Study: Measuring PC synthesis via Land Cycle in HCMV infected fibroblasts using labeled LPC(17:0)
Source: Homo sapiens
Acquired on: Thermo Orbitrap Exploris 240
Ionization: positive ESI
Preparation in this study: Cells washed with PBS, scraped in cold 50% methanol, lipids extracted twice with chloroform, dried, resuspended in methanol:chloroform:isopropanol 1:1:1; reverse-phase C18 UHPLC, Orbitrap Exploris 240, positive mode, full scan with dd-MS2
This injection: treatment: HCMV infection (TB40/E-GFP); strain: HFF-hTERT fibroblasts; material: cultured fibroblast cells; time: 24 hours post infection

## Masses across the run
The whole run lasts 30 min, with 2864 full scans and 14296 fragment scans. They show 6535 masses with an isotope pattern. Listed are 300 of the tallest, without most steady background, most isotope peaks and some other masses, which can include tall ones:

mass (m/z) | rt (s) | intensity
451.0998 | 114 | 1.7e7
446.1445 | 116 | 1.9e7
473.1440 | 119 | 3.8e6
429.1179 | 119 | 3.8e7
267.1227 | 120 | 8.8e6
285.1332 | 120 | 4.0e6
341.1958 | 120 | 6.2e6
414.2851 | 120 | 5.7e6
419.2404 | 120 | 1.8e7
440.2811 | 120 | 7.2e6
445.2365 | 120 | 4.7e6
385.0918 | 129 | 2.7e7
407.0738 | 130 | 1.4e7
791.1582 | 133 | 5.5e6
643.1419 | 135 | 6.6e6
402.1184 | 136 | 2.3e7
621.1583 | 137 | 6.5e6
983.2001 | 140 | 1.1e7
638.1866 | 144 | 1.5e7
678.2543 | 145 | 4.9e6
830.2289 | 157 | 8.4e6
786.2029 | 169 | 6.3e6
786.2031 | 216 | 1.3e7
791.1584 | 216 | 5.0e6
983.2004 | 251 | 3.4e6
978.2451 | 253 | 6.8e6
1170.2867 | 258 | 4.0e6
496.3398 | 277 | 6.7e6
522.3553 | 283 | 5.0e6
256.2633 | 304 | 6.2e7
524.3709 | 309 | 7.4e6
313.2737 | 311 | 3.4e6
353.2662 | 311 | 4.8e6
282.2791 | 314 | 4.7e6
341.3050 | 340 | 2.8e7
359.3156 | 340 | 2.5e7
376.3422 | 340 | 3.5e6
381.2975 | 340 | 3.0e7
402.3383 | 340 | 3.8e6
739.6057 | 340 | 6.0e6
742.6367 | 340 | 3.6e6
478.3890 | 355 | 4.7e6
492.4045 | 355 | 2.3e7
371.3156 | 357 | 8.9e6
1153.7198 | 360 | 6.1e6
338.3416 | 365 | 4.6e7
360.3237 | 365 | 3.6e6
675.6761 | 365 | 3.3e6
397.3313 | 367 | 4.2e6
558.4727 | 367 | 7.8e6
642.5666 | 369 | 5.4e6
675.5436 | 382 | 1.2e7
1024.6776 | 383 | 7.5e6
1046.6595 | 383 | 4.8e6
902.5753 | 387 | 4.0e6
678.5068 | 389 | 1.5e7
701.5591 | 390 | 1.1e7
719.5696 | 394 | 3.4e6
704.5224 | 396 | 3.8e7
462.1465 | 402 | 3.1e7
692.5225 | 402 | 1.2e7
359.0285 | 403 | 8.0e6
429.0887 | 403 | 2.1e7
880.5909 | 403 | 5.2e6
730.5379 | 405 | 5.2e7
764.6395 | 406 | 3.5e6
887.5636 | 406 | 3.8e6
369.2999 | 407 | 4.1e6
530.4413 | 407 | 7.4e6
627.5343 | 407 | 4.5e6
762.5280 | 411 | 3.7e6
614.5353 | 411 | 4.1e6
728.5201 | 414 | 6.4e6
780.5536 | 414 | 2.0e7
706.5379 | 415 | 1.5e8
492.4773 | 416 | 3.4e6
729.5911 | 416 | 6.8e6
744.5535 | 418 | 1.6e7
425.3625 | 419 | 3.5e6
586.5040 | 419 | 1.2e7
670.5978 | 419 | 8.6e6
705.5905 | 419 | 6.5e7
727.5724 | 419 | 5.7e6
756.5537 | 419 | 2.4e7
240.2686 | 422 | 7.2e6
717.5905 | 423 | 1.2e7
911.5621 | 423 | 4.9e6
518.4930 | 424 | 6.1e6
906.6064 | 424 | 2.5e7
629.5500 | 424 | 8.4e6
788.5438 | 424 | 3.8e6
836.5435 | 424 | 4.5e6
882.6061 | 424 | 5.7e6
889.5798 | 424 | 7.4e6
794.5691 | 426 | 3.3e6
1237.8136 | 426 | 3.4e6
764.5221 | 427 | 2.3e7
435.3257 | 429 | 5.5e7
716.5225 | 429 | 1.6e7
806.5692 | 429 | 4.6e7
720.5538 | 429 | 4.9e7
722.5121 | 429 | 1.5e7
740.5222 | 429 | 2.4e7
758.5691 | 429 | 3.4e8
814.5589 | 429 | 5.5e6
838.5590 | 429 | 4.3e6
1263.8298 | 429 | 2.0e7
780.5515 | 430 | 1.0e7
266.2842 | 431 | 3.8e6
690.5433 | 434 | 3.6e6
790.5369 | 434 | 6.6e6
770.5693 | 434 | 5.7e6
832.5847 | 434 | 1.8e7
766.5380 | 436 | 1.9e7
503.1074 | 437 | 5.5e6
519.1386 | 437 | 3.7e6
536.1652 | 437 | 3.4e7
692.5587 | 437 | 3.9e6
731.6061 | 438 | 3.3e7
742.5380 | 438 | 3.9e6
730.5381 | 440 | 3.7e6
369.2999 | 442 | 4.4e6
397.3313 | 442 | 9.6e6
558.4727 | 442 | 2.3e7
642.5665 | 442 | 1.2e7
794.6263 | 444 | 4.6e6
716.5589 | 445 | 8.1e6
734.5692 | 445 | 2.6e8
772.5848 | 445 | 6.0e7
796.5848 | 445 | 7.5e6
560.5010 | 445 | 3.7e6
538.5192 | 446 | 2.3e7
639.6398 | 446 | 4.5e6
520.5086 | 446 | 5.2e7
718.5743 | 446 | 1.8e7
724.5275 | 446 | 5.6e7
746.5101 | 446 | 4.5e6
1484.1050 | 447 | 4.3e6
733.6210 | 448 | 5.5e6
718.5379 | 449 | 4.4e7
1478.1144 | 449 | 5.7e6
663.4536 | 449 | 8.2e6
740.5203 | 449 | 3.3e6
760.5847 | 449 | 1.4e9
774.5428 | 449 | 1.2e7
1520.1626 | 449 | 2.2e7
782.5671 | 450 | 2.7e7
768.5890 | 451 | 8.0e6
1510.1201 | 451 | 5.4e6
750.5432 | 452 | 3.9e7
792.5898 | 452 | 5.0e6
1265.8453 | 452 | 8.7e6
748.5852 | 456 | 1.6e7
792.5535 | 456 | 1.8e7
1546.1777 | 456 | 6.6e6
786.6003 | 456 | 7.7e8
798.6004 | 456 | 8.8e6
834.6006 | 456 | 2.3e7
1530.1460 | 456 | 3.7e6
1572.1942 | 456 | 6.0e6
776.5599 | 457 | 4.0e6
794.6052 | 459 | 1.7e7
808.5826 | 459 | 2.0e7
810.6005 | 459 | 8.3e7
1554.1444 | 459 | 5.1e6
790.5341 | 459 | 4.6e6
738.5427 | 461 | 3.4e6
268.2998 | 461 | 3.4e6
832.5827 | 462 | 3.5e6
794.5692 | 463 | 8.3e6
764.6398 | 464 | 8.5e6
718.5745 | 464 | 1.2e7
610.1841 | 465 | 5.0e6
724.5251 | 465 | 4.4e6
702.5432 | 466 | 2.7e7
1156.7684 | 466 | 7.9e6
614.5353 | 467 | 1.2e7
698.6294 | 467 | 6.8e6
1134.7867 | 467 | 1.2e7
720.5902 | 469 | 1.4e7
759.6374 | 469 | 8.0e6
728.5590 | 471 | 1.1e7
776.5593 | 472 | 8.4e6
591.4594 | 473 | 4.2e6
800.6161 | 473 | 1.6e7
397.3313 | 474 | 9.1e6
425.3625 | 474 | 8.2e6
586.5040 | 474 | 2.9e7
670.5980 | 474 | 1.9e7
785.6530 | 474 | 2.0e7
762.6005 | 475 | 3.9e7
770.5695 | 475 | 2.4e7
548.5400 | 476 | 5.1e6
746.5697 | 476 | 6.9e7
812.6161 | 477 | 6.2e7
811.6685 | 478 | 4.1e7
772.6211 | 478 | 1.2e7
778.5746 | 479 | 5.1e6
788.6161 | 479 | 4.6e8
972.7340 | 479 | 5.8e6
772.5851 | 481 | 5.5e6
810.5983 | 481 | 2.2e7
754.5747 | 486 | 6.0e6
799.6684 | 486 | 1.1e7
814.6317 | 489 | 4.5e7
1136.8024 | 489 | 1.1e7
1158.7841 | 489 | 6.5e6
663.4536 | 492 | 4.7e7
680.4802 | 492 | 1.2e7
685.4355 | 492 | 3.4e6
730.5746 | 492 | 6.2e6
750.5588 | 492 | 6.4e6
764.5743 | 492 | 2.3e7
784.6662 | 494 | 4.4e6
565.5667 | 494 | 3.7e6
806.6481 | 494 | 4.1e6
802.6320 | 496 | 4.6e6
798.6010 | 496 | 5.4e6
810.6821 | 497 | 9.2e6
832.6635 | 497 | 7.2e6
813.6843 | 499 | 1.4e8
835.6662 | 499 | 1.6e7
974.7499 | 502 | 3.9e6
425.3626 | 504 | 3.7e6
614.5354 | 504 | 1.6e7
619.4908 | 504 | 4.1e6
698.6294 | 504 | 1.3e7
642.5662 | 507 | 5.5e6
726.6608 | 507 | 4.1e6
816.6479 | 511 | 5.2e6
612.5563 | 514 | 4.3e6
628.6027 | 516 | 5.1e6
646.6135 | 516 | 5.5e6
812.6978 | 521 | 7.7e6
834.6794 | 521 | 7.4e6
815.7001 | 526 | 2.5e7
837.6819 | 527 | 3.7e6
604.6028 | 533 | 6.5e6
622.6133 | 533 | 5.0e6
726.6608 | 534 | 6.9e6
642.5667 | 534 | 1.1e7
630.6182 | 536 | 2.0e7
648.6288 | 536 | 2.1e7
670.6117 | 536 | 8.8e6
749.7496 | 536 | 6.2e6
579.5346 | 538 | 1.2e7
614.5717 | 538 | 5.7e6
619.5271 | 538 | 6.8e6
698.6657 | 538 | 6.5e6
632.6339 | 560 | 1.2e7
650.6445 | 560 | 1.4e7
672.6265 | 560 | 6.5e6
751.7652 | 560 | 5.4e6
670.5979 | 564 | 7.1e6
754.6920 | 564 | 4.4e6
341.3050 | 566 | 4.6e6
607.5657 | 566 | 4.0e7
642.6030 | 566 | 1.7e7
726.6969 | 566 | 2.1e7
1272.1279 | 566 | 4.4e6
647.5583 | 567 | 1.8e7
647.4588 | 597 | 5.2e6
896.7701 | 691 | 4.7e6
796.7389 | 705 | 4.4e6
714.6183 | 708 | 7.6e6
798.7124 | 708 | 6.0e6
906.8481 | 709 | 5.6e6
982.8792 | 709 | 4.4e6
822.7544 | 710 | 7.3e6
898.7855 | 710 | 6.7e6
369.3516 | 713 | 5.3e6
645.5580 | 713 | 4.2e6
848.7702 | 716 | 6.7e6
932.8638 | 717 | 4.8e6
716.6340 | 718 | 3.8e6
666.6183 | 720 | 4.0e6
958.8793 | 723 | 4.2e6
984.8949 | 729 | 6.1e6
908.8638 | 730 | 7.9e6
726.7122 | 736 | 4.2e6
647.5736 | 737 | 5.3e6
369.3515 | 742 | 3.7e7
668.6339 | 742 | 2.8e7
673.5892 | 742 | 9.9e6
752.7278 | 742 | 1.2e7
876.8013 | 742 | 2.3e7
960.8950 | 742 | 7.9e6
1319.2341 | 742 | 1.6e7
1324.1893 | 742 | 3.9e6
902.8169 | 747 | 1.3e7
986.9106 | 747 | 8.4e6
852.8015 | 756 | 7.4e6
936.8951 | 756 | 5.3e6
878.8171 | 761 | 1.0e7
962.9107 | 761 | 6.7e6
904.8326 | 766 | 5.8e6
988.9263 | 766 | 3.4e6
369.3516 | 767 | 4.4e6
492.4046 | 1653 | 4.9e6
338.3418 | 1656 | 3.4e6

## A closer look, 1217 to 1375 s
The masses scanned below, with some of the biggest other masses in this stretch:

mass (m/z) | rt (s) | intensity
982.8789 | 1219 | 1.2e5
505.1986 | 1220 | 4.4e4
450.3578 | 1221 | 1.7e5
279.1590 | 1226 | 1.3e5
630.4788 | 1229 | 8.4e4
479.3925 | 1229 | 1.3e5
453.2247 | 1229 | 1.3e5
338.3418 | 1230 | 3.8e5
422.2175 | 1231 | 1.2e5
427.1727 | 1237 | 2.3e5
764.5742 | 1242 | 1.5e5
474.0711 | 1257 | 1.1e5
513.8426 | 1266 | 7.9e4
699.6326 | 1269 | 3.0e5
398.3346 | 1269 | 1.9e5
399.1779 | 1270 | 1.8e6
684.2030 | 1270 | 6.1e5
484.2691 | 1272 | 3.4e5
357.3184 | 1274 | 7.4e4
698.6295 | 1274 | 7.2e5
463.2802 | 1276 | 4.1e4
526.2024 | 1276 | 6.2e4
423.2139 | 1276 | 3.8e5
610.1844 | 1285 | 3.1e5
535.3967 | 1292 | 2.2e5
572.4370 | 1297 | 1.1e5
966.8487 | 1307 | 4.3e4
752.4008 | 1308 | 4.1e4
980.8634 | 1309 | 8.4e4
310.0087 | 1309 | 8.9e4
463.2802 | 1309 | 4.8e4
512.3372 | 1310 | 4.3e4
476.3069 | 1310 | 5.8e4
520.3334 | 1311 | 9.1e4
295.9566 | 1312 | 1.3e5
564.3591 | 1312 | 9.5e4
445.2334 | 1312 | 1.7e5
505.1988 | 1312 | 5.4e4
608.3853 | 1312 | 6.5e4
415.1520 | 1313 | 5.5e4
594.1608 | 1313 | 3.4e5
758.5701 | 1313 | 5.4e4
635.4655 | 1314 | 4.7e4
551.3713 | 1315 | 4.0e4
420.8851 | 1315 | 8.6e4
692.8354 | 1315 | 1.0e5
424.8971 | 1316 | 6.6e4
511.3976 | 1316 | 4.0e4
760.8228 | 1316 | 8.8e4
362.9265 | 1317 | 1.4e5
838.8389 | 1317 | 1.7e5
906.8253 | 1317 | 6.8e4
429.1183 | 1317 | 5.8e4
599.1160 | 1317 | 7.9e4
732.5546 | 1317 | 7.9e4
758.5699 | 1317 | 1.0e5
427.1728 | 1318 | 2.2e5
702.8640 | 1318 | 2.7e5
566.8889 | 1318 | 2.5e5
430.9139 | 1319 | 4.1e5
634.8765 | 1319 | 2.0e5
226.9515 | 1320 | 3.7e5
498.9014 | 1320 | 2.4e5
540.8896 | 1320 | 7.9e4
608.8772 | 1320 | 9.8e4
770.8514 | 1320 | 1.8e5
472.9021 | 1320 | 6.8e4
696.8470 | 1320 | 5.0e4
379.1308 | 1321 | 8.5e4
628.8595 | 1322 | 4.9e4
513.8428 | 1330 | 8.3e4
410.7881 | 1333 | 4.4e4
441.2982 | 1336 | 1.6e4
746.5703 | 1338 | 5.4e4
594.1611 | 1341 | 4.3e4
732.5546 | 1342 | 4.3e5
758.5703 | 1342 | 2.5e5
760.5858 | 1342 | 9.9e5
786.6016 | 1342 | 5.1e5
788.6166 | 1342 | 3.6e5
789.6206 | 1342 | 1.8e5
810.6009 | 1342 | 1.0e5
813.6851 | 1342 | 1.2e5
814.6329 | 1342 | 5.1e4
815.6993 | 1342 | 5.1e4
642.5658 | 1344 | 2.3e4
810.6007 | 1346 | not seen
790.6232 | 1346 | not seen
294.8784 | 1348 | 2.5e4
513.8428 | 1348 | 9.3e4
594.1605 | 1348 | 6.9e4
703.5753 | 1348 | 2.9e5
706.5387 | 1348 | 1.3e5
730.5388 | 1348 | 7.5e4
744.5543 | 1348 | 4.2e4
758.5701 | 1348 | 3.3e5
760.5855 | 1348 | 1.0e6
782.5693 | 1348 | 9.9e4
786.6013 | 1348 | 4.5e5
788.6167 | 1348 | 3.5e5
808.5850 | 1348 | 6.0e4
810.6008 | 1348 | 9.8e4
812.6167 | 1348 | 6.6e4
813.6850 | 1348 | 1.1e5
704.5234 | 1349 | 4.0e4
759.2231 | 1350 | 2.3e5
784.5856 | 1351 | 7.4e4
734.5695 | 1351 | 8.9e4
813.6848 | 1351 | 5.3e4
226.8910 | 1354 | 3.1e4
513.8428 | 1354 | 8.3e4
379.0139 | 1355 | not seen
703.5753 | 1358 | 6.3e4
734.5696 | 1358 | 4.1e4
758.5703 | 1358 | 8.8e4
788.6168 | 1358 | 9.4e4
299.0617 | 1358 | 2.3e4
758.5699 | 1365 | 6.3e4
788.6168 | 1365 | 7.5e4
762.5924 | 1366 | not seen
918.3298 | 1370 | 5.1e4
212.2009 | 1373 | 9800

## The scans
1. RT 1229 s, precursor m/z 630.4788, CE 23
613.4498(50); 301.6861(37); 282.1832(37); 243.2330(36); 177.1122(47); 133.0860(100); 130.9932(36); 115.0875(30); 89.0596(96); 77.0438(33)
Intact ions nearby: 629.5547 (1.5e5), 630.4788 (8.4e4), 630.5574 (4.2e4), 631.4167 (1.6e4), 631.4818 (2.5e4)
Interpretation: Likely formula C31H64O11 ([M+NH4]+, ion C31H68NO11+). Confidence 0.74.
Candidates for C31H64O11 [M+NH4]+, with the chance of each: CCCCCCCCCCCOCCOCCOCCOCCOCCOCCOCCOCCOCCOCCO 12%; none of these 88%
Assigned peaks: 89.0596: C4H9O2+; 133.0860: C6H13O3+; 177.1122: C8H17O4+; 282.1832: C16H26O4+•

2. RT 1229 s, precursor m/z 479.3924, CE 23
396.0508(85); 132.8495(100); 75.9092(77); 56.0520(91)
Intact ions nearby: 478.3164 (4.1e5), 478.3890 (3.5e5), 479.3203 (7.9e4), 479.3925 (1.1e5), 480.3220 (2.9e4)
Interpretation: Best ion formula, uncertain: C29H52NO4+. What was isolated is the M+1 isotope of that ion.

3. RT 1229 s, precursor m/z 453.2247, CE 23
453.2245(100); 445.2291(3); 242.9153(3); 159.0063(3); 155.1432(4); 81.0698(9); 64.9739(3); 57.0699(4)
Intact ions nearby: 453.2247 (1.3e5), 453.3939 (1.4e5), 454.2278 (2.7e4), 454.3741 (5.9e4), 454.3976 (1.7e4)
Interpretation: Best ion formula, uncertain: C25H34NaO6+. Confidence 0.51. The spectrum may be mixed.
Candidates for C25H34O6 [M+Na]+, with the chance of each: CC(C)=CCC1=C2OC3(C)CCC4C(C3)C2(O)C(=C(OC(=O)C(C)C)C1=O)OC4(C)C 14%; none of these 86%
Assigned peaks: 57.0699: C4H9+; 81.0698: C6H9+; 155.1432: C10H19O+; 453.2245: C25H34NaO6+ (precursor)

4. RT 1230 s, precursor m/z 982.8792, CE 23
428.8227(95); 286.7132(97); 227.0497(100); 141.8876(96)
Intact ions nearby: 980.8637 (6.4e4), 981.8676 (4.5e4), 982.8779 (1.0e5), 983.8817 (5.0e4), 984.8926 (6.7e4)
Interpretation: Best ion formula, uncertain: C63H116NO6+. Much of the strong signal is not assigned to this ion.

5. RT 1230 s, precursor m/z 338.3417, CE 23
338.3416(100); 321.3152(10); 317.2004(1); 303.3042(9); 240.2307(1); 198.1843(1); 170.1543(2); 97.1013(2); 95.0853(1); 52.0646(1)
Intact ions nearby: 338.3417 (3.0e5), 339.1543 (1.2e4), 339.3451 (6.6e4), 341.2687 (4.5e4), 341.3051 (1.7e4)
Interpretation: Tentatively the lipid FA 22:1 amide (C22H43NO, [M+H]+). Confidence 0.67.
Assigned peaks: 95.0853: C7H11+; 97.1013: C7H13+; 170.1543: C10H20NO+; 198.1843: C12H24NO+; 303.3042: C22H39+; 321.3152: C22H41O+; 338.3416: C22H44NO+ (precursor)

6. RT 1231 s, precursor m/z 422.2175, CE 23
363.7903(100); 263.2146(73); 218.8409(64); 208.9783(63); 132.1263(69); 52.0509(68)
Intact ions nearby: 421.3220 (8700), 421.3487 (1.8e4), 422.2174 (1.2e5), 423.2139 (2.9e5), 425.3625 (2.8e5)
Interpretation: Best ion formula, uncertain: C22H32NO7+. This scan alone may not settle the call. Much of the strong signal is not assigned to this ion.

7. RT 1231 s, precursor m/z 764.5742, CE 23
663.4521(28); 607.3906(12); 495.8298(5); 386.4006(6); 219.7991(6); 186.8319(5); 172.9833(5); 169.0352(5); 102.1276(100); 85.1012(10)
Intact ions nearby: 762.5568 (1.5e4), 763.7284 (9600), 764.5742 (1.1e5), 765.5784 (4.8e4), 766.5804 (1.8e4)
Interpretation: Unknown.

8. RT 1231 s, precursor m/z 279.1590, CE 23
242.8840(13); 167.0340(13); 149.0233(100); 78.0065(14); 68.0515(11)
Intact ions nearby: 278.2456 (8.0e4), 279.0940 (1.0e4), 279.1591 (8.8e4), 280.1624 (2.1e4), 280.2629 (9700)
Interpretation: Likely formula C16H22O4 ([M+H]+, ion C16H23O4+). Confidence 0.84. Class: Benzene and substituted derivatives.
Assigned peaks: 149.0233: C8H5O3+; 167.0340: C8H7O4+

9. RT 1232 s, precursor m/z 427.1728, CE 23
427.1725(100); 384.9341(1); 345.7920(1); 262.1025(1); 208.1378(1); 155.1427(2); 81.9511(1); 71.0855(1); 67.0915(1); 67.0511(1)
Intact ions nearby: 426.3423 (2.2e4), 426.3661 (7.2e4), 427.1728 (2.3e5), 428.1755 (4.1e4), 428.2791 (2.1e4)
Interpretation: Best ion formula, uncertain: C22H28NaO7+. This ion alone may not settle the call.

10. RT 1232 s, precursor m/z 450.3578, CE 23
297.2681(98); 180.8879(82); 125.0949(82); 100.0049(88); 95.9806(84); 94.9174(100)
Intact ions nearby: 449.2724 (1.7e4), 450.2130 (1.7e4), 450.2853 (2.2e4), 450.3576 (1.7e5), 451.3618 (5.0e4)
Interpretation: Best ion formula, uncertain: C27H48NO4+. This scan alone may not settle the call. Much of the strong signal is not assigned to this ion.

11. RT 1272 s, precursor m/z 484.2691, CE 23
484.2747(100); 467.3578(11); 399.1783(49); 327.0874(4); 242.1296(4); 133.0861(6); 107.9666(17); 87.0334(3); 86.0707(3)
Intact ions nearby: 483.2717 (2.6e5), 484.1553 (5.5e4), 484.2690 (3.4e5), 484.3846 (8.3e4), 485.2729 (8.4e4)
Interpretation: Ranked ion formulas (unconfirmed): C20H42N3O8S+ 0.29.

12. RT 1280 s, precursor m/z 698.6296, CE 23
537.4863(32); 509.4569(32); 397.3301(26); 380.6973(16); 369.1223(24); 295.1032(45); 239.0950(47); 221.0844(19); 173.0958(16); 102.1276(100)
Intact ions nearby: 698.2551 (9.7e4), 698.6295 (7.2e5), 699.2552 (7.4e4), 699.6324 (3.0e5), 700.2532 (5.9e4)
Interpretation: Composition C42H84NO6+; not identified further.

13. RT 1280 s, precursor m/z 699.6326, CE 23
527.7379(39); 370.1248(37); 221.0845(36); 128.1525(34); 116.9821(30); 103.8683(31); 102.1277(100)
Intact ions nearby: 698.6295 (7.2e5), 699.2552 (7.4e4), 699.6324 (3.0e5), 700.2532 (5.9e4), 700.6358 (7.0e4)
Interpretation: Best ion formula, uncertain: C42H84NO6+. What was isolated is the M+1 isotope of that ion.

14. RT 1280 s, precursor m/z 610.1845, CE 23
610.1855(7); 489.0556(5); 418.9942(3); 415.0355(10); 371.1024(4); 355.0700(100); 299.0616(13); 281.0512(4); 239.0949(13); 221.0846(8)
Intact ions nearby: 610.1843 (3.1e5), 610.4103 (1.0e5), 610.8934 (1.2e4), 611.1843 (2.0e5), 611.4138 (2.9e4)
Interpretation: Reads as siloxane background ion. Confidence 0.95.

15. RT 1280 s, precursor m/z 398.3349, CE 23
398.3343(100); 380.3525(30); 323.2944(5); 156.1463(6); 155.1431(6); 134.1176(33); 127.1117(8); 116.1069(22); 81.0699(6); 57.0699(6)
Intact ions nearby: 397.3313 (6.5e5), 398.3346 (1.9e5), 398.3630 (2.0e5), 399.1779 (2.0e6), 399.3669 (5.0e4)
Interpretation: Composition C24H45O4+; not identified further. What was isolated is the M+1 isotope of that ion. The spectrum may be mixed.

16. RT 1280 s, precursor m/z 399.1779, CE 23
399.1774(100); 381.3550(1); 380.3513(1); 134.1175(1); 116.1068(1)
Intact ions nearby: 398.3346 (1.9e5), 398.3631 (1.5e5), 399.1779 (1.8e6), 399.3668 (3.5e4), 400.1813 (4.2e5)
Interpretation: Best ion formula, uncertain: C21H28NaO6+. This ion alone may not settle the call.

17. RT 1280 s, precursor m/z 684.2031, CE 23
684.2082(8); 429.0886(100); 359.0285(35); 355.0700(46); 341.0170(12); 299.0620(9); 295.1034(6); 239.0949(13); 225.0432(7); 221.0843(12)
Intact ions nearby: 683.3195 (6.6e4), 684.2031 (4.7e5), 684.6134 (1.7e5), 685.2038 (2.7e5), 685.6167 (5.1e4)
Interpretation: Reads as siloxane background ion. Confidence 0.95.

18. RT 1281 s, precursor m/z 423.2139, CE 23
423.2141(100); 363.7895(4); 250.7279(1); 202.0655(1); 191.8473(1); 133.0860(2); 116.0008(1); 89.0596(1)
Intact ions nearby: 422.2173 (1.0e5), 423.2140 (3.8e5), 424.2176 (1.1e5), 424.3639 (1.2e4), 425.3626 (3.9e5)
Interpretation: Unknown.

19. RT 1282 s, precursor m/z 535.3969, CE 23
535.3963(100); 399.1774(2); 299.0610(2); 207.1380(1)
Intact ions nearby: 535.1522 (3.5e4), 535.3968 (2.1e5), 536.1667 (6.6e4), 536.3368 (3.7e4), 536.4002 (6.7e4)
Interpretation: Reads as siloxane background ion. This scan alone may not settle the call. Confidence 0.93.

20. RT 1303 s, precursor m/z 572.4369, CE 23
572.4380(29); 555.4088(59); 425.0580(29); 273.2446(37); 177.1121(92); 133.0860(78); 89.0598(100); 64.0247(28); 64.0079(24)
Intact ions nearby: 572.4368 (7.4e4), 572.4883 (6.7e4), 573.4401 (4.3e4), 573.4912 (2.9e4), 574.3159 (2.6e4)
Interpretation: Composition C28H62NO10+; not identified further. Confidence 0.99. Class: Organooxygen compounds.
Assigned peaks: 89.0598: C4H9O2+; 133.0860: C6H13O3+; 177.1121: C8H17O4+; 273.2446: C19H31N+•; 555.4088: C28H59O10+; 572.4380: C28H62NO10+ (precursor)

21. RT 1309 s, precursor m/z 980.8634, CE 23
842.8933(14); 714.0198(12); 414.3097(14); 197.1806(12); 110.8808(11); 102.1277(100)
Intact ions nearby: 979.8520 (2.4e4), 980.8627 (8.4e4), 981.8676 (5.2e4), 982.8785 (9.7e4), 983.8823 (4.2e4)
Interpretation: Best ion formula, uncertain: C63H114NO6+. Confidence 0.63.

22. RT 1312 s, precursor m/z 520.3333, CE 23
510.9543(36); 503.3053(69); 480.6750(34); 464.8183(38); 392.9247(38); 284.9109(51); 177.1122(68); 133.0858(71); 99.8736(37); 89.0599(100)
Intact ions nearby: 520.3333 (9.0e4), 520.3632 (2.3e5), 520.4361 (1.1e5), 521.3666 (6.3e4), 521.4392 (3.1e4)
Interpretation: Likely undecaethylene glycol, OCCOCCOCCOCCOCCOCCOCCOCCOCCOCCOCCO (C22H46O12, [M+NH4]+). Confidence 0.82. Class: Organooxygen compounds. The spectrum may be mixed.
Candidates for C22H46O12 [M+NH4]+, with the chance of each: undecaethylene glycol, OCCOCCOCCOCCOCCOCCOCCOCCOCCOCCOCCO 82%; none of these 18%
Assigned peaks: 89.0599: C4H9O2+ (piece *CCOCCO); 133.0858: C6H13O3+ (piece *CCOCCOCCO); 177.1122: C8H17O4+ (piece *CCOCCOCCOCCO); 503.3053: C22H47O12+

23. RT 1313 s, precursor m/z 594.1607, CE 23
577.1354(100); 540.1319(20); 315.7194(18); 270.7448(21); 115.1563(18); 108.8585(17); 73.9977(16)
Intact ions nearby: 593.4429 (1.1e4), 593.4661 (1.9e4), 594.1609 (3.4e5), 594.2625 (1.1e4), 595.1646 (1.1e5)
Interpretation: Best ion formula, uncertain: C30H28NO12+. This scan alone may not settle the call.

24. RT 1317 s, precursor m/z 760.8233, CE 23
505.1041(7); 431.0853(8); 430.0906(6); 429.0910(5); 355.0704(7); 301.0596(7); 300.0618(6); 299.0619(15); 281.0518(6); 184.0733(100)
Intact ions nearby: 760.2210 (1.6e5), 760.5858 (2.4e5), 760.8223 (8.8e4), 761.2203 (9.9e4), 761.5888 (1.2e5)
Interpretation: Likely salt cluster ion: C10H10O20ClNa12+. This scan alone may not settle the call. Confidence 0.84. The spectrum may be mixed.

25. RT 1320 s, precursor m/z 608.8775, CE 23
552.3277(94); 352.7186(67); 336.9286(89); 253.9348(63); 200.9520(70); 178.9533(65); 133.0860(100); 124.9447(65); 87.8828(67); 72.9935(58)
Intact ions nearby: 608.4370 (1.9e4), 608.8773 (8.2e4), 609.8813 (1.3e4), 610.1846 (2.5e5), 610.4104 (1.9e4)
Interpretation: Reads as inorganic or metal-containing ion. Confidence 0.65.

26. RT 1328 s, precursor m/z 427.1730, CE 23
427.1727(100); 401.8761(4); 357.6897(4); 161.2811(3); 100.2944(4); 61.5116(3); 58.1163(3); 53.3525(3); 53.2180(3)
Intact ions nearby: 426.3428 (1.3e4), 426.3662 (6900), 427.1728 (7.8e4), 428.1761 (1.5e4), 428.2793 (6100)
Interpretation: Best ion formula, uncertain: C22H28NaO7+. This ion alone may not settle the call.

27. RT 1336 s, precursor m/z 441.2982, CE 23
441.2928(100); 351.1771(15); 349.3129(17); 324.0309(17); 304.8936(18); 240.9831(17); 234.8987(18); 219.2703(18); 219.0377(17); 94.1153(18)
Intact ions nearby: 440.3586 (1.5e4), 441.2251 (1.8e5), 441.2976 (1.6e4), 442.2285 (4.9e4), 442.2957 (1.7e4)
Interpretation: Best ion formula, uncertain: C26H42NaO4+. This ion alone may not settle the call. The spectrum may be mixed.

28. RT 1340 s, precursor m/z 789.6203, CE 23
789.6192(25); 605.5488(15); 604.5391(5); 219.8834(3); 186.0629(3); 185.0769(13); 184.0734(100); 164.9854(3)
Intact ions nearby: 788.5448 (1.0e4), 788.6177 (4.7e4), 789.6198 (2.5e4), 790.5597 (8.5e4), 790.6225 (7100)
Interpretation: [M+H]+ of PC 36:1, C44H86NO8P. What was isolated is the M+1 isotope of that ion. Confidence 0.91.

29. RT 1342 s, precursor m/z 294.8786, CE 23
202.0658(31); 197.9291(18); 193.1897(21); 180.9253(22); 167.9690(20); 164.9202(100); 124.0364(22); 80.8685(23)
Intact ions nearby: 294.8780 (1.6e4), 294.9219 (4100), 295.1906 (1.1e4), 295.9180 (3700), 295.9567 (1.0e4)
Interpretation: Reads as inorganic or metal-containing ion. Confidence 0.65. The spectrum may be mixed.

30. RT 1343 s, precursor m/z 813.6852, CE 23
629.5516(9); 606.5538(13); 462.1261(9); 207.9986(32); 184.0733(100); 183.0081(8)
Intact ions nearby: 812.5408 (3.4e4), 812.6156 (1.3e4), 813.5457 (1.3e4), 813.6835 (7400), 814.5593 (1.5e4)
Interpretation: Likely formula C47H93N2O6P ([M+H]+, ion C47H94N2O6P+). Confidence 0.95. Class: Sphingolipids.
Assigned peaks: 184.0733: C5H15NO4P+

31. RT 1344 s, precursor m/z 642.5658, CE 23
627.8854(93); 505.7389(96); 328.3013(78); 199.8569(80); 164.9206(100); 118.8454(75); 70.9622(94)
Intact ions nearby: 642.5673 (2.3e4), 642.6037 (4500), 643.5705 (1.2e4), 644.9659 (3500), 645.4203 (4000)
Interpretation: Reads as inorganic or metal-containing ion. Confidence 0.65.

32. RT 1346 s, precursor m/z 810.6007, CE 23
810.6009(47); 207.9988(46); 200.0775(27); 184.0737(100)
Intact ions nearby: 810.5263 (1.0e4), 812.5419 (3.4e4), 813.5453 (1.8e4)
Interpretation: Likely formula C46H84NO8P ([M+H]+, ion C46H85NO8P+). Confidence 0.92.
Assigned peaks: 184.0737: C5H15NO4P+; 810.6009: C46H85NO8P+ (precursor)

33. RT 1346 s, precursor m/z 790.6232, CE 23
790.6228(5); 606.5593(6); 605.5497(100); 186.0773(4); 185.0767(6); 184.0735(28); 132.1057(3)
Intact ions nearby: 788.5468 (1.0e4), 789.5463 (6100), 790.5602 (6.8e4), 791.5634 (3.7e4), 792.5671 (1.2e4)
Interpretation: Tentatively the lipid PC 36:1 (C44H86NO8P, [M+H]+). What was isolated is the M+2 isotope of that ion. Confidence 0.61.

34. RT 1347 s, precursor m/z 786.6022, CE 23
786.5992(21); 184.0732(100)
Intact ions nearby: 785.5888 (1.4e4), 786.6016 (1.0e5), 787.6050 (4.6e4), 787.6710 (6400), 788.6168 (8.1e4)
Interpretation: Best ion formula, uncertain: C44H85NO8P+. Confidence 0.87. Class: Glycerophospholipids.
Assigned peaks: 184.0732: C5H15NO4P+; 786.5992: C44H85NO8P+ (precursor)

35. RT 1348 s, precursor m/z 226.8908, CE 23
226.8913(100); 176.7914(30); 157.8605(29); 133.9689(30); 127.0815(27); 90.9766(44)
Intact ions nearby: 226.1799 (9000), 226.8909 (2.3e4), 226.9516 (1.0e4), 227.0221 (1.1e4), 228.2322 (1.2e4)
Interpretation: Reads as inorganic or metal-containing ion. Confidence 0.65. The spectrum may be mixed.

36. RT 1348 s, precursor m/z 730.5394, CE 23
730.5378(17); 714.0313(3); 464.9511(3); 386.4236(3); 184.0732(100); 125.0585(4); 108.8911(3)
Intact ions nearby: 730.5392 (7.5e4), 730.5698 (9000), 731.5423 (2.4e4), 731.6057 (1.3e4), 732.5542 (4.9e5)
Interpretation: Level 3: PC 32:2 | C40H76NO8P | [M+H]+.
Assigned peaks: 184.0732: C5H15NO4P+; 730.5378: C40H77NO8P+ (precursor)

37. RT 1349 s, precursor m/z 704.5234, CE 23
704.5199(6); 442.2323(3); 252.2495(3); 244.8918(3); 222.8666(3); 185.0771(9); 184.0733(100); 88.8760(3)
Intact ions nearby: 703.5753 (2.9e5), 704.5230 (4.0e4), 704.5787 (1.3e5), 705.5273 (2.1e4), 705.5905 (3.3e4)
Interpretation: Best ion formula, uncertain: C38H75NO8P+. Confidence 0.63. The spectrum may be mixed.
Assigned peaks: 184.0733: C5H15NO4P+; 704.5199: C38H75NO8P+ (precursor)

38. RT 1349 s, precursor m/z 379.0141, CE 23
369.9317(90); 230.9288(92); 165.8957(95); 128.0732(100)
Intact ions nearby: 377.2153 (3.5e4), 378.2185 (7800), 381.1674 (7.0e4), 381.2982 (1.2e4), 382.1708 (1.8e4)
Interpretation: Reads as inorganic or metal-containing ion. Confidence 0.65.

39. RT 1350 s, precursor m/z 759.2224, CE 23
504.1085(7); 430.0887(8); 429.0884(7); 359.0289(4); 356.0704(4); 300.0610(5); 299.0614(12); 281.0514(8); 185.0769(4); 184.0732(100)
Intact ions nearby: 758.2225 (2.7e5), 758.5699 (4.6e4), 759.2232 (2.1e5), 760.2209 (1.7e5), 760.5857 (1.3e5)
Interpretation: No annotation.

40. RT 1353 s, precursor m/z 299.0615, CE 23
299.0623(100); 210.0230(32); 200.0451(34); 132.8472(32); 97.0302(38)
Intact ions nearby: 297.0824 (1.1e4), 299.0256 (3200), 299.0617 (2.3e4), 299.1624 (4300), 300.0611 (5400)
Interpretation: Best ion formula, uncertain: C20H12OP+. Possibly formed in the source.

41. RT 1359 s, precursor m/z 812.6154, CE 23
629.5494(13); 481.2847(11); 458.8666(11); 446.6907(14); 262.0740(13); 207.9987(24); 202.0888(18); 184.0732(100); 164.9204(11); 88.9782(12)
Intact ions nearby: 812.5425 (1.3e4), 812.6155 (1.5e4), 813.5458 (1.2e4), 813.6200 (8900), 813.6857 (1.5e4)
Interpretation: Level 3: PC 38:3 | C46H86NO8P | [M+H]+.
Assigned peaks: 184.0732: C5H15NO4P+; 629.5494: C41H73O4+

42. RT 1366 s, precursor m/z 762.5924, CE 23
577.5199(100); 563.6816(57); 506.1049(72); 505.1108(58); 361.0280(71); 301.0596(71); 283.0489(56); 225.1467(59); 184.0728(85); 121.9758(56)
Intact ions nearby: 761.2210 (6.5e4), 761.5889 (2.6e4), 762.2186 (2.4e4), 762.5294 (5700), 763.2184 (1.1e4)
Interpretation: Best ion formula, uncertain: C42H83NO8P+. What was isolated is the M+2 isotope of that ion.

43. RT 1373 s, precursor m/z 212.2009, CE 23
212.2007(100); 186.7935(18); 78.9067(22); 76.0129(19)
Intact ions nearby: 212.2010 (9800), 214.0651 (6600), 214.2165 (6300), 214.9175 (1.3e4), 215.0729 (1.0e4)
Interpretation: Best ion formula, uncertain: C13H26NO+.

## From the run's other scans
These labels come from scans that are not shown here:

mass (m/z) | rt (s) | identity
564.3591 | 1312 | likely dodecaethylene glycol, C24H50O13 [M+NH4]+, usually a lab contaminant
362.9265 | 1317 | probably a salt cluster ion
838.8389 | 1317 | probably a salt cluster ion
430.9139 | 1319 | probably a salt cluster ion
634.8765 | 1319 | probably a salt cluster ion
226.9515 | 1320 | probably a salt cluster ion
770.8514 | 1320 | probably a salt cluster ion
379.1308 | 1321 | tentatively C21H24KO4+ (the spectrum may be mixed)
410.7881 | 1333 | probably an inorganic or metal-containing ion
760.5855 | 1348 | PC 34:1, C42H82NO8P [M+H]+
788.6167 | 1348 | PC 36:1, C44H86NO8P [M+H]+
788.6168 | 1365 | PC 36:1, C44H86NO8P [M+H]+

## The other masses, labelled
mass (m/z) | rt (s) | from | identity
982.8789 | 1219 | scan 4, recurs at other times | tentatively C63H116NO6+ (the spectrum may be mixed) (perhaps background, or a peak's tail)
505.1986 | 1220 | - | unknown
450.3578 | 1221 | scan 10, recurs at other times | tentatively C27H48NO4+ (the spectrum may be mixed) (perhaps background, or a peak's tail)
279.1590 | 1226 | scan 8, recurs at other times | probably C16H22O4 [M+H]+ (perhaps background, or a peak's tail)
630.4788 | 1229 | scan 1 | probably C31H64O11 [M+NH4]+
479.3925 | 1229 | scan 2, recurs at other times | perhaps an isotope peak of C29H52NO4+ (perhaps background, or a peak's tail)
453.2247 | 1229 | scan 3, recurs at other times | tentatively C25H34NaO6+ (the spectrum may be mixed) (perhaps background, or a peak's tail)
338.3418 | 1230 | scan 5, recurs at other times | tentatively FA 22:1 amide, C22H43NO [M+H]+, usually a lab contaminant (perhaps background, or a peak's tail)
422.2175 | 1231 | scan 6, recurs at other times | tentatively C22H32NO7+ (the spectrum may be mixed) (perhaps background, or a peak's tail)
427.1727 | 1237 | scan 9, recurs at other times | tentatively C22H28NaO7+ (perhaps background, or a peak's tail)
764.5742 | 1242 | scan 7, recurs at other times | unknown (perhaps background, or a peak's tail)
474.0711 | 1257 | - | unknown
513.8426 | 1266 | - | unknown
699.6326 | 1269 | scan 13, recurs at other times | perhaps an isotope peak of C42H84NO6+ (perhaps background, or a peak's tail)
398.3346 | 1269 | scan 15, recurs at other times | perhaps an isotope peak of C24H45O4+ (perhaps background, or a peak's tail)
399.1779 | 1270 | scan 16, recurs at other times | tentatively C21H28NaO6+ (perhaps background, or a peak's tail)
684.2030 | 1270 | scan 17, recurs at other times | probably a siloxane background ion (perhaps background, or a peak's tail)
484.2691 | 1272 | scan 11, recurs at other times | unknown (perhaps background, or a peak's tail)
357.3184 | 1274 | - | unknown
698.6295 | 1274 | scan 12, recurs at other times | probably C42H84NO6+ (perhaps background, or a peak's tail)
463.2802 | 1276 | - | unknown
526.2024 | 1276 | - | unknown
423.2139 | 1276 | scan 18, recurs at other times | unknown (perhaps background, or a peak's tail)
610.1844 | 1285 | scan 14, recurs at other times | probably a siloxane background ion (perhaps background, or a peak's tail)
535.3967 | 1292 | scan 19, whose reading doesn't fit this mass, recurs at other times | unknown (perhaps background, or a peak's tail)
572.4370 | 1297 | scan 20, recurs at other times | C28H62NO10+ (perhaps background, or a peak's tail)
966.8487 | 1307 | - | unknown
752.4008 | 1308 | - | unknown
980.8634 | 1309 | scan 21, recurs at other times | tentatively C63H114NO6+ (perhaps background, or a peak's tail)
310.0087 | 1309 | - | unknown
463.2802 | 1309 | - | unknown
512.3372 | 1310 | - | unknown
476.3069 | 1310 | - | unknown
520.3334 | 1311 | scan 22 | likely undecaethylene glycol, C22H46O12 [M+NH4]+ (the spectrum may be mixed), usually a lab contaminant
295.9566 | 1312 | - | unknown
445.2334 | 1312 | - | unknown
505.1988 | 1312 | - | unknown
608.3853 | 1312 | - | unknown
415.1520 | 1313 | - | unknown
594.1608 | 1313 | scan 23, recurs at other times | tentatively C30H28NO12+ (perhaps background, or a peak's tail)
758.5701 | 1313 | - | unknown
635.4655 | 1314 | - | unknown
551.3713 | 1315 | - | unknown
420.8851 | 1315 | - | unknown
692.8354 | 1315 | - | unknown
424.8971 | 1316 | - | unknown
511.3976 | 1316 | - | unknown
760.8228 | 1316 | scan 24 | probably a salt cluster ion
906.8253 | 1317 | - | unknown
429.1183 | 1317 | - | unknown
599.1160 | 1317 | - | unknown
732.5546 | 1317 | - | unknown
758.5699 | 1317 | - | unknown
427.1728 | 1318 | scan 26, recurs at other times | tentatively C22H28NaO7+ (perhaps background, or a peak's tail)
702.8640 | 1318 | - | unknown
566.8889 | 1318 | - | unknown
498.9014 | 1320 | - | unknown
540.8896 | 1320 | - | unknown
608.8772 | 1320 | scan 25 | probably an inorganic or metal-containing ion
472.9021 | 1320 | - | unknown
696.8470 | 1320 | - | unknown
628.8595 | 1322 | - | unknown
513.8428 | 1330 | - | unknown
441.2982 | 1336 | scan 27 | tentatively C26H42NaO4+ (the spectrum may be mixed)
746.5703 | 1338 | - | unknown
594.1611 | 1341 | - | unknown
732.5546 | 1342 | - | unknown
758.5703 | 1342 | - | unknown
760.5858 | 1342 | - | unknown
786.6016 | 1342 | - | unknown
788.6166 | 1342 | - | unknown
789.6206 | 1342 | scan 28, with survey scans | probably an isotope peak of 788.6166
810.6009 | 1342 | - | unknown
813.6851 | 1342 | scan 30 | probably C47H93N2O6P [M+H]+
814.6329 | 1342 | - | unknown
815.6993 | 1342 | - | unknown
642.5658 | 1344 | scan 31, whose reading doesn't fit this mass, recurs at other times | unknown (perhaps background, or a peak's tail)
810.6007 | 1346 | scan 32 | probably C46H84NO8P [M+H]+ (not in the survey scan, so doubtful)
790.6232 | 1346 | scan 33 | perhaps an isotope peak of C44H87NO8P+ (not in the survey scan, so doubtful)
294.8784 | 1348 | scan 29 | probably an inorganic or metal-containing ion
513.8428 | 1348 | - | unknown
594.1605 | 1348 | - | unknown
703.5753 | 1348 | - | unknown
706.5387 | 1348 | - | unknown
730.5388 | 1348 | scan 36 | PC 32:2, C40H76NO8P [M+H]+
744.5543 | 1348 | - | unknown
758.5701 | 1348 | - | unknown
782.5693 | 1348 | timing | probably [M+Na]+ of the molecule that gives 760.5855 (PC 34:1)
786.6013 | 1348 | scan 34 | tentatively C44H85NO8P+
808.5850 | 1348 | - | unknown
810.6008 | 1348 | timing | probably [M+Na]+ of the molecule that gives 788.6167 (PC 36:1)
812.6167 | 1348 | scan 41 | PC 38:3, C46H86NO8P [M+H]+
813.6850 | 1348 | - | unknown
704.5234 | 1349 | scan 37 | tentatively C38H75NO8P+ (the spectrum may be mixed)
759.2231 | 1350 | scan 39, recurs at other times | unknown (perhaps background, or a peak's tail)
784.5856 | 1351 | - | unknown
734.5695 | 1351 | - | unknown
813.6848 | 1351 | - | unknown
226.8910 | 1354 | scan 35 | probably an inorganic or metal-containing ion
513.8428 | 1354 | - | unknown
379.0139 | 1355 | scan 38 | probably an inorganic or metal-containing ion (not in the survey scan, so doubtful)
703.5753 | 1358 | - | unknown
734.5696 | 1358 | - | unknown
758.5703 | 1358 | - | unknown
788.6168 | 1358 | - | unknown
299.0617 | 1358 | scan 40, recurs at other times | tentatively C20H12OP+ (perhaps background, or a peak's tail)
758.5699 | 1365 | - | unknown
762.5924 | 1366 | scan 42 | perhaps an isotope peak of C42H83NO8P+ (not in the survey scan, so doubtful)
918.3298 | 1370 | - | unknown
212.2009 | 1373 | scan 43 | tentatively C13H26NO+

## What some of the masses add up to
- At 1348 s, 2 masses probably come from one molecule, PC 34:1 (C42H82NO8P): 760.5855 [M+H]+ and 782.5693 [M+Na]+.
- At 1348 s, 2 masses probably come from one molecule, PC 36:1 (C44H86NO8P): 788.6167 [M+H]+ and 810.6008 [M+Na]+.